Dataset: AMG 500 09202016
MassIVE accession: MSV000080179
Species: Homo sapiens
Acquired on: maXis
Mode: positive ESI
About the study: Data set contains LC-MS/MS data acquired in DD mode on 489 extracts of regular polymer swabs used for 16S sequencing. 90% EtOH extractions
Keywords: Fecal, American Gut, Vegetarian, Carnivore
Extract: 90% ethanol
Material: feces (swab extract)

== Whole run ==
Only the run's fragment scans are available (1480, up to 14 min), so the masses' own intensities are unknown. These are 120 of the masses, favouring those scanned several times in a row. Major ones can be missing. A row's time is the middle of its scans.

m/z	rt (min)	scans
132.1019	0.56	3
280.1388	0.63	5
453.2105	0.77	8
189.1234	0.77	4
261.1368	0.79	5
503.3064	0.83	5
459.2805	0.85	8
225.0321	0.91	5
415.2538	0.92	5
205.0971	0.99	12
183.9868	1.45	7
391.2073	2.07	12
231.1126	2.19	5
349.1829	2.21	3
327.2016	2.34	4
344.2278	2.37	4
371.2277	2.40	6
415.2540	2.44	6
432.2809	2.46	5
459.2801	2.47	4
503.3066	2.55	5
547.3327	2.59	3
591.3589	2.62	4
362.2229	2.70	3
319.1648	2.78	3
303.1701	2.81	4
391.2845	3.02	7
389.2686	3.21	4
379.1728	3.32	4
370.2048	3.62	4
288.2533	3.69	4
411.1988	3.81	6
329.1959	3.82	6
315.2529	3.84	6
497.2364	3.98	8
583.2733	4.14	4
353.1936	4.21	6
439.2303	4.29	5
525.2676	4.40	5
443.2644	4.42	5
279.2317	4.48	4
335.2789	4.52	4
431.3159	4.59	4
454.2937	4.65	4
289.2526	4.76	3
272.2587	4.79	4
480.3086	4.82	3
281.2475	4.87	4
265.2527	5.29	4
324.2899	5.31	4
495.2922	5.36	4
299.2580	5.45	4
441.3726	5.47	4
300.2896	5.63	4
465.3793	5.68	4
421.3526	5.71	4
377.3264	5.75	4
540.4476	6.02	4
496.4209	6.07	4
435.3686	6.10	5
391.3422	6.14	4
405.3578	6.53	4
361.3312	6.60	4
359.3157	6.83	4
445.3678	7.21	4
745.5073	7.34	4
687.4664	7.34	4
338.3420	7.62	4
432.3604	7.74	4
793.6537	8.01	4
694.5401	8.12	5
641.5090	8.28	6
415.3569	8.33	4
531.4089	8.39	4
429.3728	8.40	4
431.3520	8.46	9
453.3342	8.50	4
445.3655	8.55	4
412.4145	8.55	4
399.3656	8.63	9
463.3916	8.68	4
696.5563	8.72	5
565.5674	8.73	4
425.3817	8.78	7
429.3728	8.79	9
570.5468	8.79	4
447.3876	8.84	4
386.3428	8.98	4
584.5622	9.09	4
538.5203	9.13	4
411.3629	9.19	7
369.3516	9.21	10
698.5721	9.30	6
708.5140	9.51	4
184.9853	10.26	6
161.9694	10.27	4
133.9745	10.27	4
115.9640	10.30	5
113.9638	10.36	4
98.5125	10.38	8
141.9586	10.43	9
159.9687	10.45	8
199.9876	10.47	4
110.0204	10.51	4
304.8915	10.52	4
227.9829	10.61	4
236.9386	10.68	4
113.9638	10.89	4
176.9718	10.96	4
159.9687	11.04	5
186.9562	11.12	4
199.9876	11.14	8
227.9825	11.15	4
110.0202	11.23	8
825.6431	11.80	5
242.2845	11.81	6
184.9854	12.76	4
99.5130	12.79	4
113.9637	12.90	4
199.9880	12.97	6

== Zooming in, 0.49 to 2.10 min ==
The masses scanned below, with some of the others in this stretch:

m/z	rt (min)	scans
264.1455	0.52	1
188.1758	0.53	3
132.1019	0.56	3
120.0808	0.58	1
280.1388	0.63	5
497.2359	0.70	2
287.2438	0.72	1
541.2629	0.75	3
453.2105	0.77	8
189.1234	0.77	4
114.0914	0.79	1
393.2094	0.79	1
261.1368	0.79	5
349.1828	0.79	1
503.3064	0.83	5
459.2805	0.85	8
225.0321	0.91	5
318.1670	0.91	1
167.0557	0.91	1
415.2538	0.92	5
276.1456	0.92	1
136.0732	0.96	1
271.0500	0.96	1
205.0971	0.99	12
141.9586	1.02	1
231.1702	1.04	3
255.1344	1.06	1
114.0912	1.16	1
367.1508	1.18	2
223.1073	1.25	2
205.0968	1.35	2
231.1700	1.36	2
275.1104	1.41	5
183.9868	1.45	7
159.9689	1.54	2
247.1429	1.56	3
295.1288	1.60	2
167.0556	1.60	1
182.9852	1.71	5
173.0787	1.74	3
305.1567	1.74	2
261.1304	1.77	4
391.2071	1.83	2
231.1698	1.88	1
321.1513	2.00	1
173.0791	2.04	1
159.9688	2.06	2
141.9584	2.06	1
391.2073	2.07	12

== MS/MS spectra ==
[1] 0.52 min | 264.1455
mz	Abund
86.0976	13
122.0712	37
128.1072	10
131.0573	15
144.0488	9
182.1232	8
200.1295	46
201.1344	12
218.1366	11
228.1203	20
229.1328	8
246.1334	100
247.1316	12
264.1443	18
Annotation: Neutral losses: CH2O2 + H2O to 200.1295. Small ions: 128.1072 C7H14NO+, 122.0712 C6H8N3+.

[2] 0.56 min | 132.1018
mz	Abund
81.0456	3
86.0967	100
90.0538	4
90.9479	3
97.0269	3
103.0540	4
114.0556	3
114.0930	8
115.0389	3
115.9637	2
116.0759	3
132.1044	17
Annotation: C6H14NO2+; most likely C6H13NO2 as [M+H]+. No structure assigned.
Structure candidates for C6H13NO2 [M+H]+, most likely first: Leucine, CC(C)CC(N)C(=O)O: 0.16 | Isoleucine, CCC(C)C(N)C(=O)O: 0.04 | none of these: 0.80

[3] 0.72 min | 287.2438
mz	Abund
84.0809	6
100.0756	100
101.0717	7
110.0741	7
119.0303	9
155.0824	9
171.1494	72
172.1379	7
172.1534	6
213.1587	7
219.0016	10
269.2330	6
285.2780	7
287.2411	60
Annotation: Ranked ion formulas (unconfirmed): C14H31N4O2+ 0.35. Small ions: 171.1494 C9H19N2O+, 100.0756 C5H10NO+, 84.0809 C5H10N+.

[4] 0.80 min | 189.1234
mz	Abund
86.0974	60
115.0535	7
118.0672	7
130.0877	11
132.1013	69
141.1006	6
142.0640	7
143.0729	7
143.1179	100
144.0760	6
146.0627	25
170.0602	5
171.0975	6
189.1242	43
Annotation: C8H17N2O3+; most likely C8H16N2O3 as [M+H]+. No structure assigned. Likely class: Carboxylic acids and derivatives. This scan alone may not settle the call.
Structure candidates for C8H16N2O3 [M+H]+, most likely first: Gly-Leu, CC(C)CC(NC(=O)CN)C(=O)O: 0.24 | Gly-Ile, CCC(C)C(NC(=O)CN)C(=O)O: 0.15 | 3-methyl-2-(methylcarbamoylamino)pentanoic acid, CCC(C)C(NC(=O)NC)C(=O)O: 0.05 | none of these: 0.56

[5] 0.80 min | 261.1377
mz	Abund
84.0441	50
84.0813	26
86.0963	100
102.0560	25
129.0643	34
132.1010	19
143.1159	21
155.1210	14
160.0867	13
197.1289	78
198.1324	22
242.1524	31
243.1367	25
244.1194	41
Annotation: Small ions: 86.0963 C5H12N+, 84.0813 C5H10N+, 84.0441 C4H6NO+. Commonly read as 86.0963 (leucine or isoleucine immonium), 84.0813 (lysine or pipecolate immonium), 84.0441 (glutamate or glutamine fragment), though other structures fit.

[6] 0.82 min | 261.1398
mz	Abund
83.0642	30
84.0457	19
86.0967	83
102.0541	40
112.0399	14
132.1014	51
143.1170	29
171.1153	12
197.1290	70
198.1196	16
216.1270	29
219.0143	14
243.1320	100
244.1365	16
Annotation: Small ions: 112.0399 C5H6NO2+, 86.0967 C5H12N+. Commonly read as 86.0967 (leucine or isoleucine immonium), though other structures fit.

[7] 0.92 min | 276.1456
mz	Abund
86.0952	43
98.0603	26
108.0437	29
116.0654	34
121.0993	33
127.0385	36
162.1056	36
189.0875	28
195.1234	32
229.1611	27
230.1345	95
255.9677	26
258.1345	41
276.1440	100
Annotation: Neutral losses: H2O to 258.1345. Small ions: 98.0603 C5H8NO+.

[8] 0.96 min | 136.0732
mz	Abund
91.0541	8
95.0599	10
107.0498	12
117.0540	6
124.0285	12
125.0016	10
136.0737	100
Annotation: Best ion formula, uncertain: C6H11NNaO+. Another ion of the same compound would help confirm this.

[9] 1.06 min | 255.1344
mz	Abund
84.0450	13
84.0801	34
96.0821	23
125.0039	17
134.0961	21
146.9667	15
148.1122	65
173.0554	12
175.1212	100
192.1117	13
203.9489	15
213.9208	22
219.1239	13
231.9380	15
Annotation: Tentatively pyrraline, NC(CCCCn1c(C=O)ccc1CO)C(=O)O or a related isomer (C12H18N2O4, [M+H]+). This scan alone may not settle the call.
Structure candidates for C12H18N2O4 [M+H]+, most likely first: pyrraline, NC(CCCCn1c(C=O)ccc1CO)C(=O)O: 0.36 | none of these: 0.64

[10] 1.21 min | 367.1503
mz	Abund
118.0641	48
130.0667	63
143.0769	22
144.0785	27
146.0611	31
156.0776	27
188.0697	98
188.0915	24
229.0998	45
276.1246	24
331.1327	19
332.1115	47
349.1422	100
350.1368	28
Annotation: Best ion formula, uncertain: C17H23N2O7+. The call may need more than this one scan.

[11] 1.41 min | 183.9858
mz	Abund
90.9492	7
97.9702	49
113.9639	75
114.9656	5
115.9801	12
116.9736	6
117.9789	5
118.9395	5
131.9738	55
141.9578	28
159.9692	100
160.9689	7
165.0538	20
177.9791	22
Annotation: Reads as inorganic or metal-containing ion.

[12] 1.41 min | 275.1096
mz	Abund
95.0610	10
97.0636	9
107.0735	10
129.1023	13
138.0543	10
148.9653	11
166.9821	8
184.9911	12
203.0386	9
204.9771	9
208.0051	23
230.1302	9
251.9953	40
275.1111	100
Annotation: Not annotated.

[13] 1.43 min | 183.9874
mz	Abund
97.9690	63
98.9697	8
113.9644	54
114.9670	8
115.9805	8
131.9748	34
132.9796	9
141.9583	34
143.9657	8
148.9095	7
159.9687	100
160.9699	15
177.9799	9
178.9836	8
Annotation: Reads as inorganic or metal-containing ion.

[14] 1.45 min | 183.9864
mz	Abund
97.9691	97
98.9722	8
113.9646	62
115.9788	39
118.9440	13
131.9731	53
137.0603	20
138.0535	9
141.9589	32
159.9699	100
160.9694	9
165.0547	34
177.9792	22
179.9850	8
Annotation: Reads as inorganic or metal-containing ion.

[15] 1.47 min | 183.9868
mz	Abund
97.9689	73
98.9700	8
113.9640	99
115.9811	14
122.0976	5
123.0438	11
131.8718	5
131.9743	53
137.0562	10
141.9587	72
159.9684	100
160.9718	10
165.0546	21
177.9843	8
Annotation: Reads as inorganic or metal-containing ion.

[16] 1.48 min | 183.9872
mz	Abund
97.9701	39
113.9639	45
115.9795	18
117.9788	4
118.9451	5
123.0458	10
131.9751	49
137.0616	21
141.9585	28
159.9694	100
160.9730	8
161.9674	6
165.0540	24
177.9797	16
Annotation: Reads as inorganic or metal-containing ion.

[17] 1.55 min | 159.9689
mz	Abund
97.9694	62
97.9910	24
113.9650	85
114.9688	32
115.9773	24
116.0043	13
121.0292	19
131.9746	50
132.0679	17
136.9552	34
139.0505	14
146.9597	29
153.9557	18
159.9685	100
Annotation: Reads as inorganic or metal-containing ion.

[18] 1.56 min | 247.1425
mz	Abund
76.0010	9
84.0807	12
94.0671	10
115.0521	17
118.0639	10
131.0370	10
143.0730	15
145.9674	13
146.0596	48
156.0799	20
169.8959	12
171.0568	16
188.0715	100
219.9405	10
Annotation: Neutral losses: C3H9NO2 to 156.0799. Small ions: 84.0807 C5H10N+.

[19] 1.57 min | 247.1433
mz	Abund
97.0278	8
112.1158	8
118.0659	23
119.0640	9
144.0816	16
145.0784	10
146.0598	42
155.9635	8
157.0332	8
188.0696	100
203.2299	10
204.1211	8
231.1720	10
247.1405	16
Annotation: Neutral losses: C3H9N to 188.0696. Small ions: 146.0598 C9H8NO+.

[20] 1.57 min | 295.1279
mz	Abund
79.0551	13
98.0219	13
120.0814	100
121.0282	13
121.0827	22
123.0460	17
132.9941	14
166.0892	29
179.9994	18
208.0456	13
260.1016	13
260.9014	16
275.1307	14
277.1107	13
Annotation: Best ion formula, uncertain: C14H19N2O5+. This scan alone may not settle the call. Some main peaks are unassigned, so the spectrum may be mixed.

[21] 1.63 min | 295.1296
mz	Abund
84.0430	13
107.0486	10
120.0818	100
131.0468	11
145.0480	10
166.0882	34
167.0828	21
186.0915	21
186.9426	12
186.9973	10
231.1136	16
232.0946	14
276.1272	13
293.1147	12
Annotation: [M+H]+ of C14H18N2O5; best candidate, uncertain: Glutamylphenylalanine, NC(CCC(=O)NC(Cc1ccccc1)C(=O)O)C(=O)O.

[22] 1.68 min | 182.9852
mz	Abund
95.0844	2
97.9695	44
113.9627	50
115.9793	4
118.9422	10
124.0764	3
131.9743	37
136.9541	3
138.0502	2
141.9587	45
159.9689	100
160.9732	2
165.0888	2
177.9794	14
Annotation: Reads as inorganic or metal-containing ion.

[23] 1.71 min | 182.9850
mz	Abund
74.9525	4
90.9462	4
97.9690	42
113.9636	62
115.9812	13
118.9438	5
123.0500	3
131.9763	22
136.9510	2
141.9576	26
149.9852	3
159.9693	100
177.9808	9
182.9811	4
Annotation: Reads as inorganic or metal-containing ion.

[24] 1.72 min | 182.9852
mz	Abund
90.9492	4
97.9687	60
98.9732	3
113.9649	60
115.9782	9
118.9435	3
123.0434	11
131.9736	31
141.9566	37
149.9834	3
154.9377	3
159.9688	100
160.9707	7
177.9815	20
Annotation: Reads as inorganic or metal-containing ion.

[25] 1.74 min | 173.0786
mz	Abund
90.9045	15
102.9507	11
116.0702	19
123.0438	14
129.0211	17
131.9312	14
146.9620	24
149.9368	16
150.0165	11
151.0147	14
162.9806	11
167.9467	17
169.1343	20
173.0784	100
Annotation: Ion formula C6H14NaO4+; adduct and structure open. Another ion of the same compound would help confirm this. Some main peaks are unassigned, so the spectrum may be mixed.

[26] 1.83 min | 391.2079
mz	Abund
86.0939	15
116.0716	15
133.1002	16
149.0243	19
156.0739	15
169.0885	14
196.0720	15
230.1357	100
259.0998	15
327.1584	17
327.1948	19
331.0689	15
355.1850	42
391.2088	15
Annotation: Not annotated.

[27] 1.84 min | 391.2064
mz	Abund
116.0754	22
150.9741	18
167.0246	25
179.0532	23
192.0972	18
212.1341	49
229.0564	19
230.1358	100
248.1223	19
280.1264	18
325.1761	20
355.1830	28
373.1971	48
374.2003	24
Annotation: Neutral losses: H2O to 373.1971.

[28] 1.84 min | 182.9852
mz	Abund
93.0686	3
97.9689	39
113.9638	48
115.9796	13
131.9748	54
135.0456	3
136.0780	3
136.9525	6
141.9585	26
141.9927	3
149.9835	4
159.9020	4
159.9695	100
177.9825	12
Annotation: Reads as inorganic or metal-containing ion.

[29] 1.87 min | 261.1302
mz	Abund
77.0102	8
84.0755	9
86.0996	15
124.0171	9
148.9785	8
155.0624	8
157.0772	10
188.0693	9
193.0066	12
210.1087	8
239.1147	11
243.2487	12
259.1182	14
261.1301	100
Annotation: Best ion formula, uncertain: C10H22NaO6+. Another ion of the same compound would help confirm this.

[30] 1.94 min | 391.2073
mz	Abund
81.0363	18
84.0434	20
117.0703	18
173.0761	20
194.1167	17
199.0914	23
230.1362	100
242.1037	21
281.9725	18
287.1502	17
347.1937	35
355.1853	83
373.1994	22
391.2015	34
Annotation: Small ions: 117.0703 C9H9+.

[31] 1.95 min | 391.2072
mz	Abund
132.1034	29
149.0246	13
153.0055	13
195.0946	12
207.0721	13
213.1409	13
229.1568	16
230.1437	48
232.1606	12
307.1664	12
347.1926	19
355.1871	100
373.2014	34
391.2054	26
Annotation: Neutral losses: 2 H2O to 355.1871.

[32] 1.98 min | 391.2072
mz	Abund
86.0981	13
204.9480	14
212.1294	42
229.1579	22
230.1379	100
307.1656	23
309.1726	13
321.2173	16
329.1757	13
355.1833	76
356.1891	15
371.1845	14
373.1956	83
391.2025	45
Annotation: Best ion formula, uncertain: C17H31N2O8+.

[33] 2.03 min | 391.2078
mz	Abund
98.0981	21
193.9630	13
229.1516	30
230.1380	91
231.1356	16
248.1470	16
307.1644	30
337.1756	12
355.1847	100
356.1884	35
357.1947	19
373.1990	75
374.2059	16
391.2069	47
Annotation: Neutral losses: 3 H2O to 337.1756.

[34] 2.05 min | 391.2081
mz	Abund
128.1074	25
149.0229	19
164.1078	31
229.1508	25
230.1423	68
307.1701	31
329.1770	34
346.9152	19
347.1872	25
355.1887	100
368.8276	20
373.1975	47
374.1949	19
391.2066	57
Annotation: Neutral losses: H2O to 373.1975. Small ions: 128.1074 C7H14NO+.

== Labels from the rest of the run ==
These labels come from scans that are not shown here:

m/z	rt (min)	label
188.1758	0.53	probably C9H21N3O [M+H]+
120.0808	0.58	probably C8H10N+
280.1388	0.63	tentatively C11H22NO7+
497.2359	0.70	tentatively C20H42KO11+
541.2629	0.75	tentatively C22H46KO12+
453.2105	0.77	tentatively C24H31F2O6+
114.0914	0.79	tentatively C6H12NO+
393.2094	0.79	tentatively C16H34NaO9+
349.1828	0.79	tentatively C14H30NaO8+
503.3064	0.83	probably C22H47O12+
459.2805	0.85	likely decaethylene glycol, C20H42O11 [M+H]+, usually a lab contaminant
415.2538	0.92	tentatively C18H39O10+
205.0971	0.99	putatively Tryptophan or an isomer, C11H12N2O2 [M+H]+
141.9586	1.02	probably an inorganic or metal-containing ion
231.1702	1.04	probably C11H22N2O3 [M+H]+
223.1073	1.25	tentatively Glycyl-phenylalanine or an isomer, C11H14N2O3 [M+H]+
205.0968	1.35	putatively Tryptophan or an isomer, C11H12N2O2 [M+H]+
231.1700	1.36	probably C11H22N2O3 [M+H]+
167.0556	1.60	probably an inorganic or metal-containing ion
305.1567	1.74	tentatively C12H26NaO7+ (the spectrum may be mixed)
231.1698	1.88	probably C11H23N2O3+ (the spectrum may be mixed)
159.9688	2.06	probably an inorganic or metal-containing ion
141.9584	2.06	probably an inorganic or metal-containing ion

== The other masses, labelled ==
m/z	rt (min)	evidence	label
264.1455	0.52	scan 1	unknown
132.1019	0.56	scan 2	probably C6H13NO2 [M+H]+
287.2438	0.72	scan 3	unknown
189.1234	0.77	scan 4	probably C8H16N2O3 [M+H]+
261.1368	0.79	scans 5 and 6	unknown
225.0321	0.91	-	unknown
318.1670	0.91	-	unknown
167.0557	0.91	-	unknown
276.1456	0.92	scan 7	unknown
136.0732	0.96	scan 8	tentatively C6H11NNaO+
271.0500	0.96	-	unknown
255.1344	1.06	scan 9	tentatively pyrraline or an isomer, C12H18N2O4 [M+H]+
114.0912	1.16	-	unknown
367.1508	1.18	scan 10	tentatively C17H23N2O7+
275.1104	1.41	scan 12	unknown
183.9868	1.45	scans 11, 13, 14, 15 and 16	probably an inorganic or metal-containing ion
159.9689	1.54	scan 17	probably an inorganic or metal-containing ion
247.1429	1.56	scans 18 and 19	unknown
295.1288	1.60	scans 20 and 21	tentatively Glutamylphenylalanine, C14H18N2O5 [M+H]+
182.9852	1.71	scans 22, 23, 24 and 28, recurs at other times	probably an inorganic or metal-containing ion (perhaps background, or a peak's tail)
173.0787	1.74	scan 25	probably C6H14NaO4+ (the spectrum may be mixed)
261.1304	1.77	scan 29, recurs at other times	tentatively C10H22NaO6+ (perhaps background, or a peak's tail)
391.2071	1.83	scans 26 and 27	unknown
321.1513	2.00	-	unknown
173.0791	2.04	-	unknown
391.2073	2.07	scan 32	tentatively C17H31N2O8+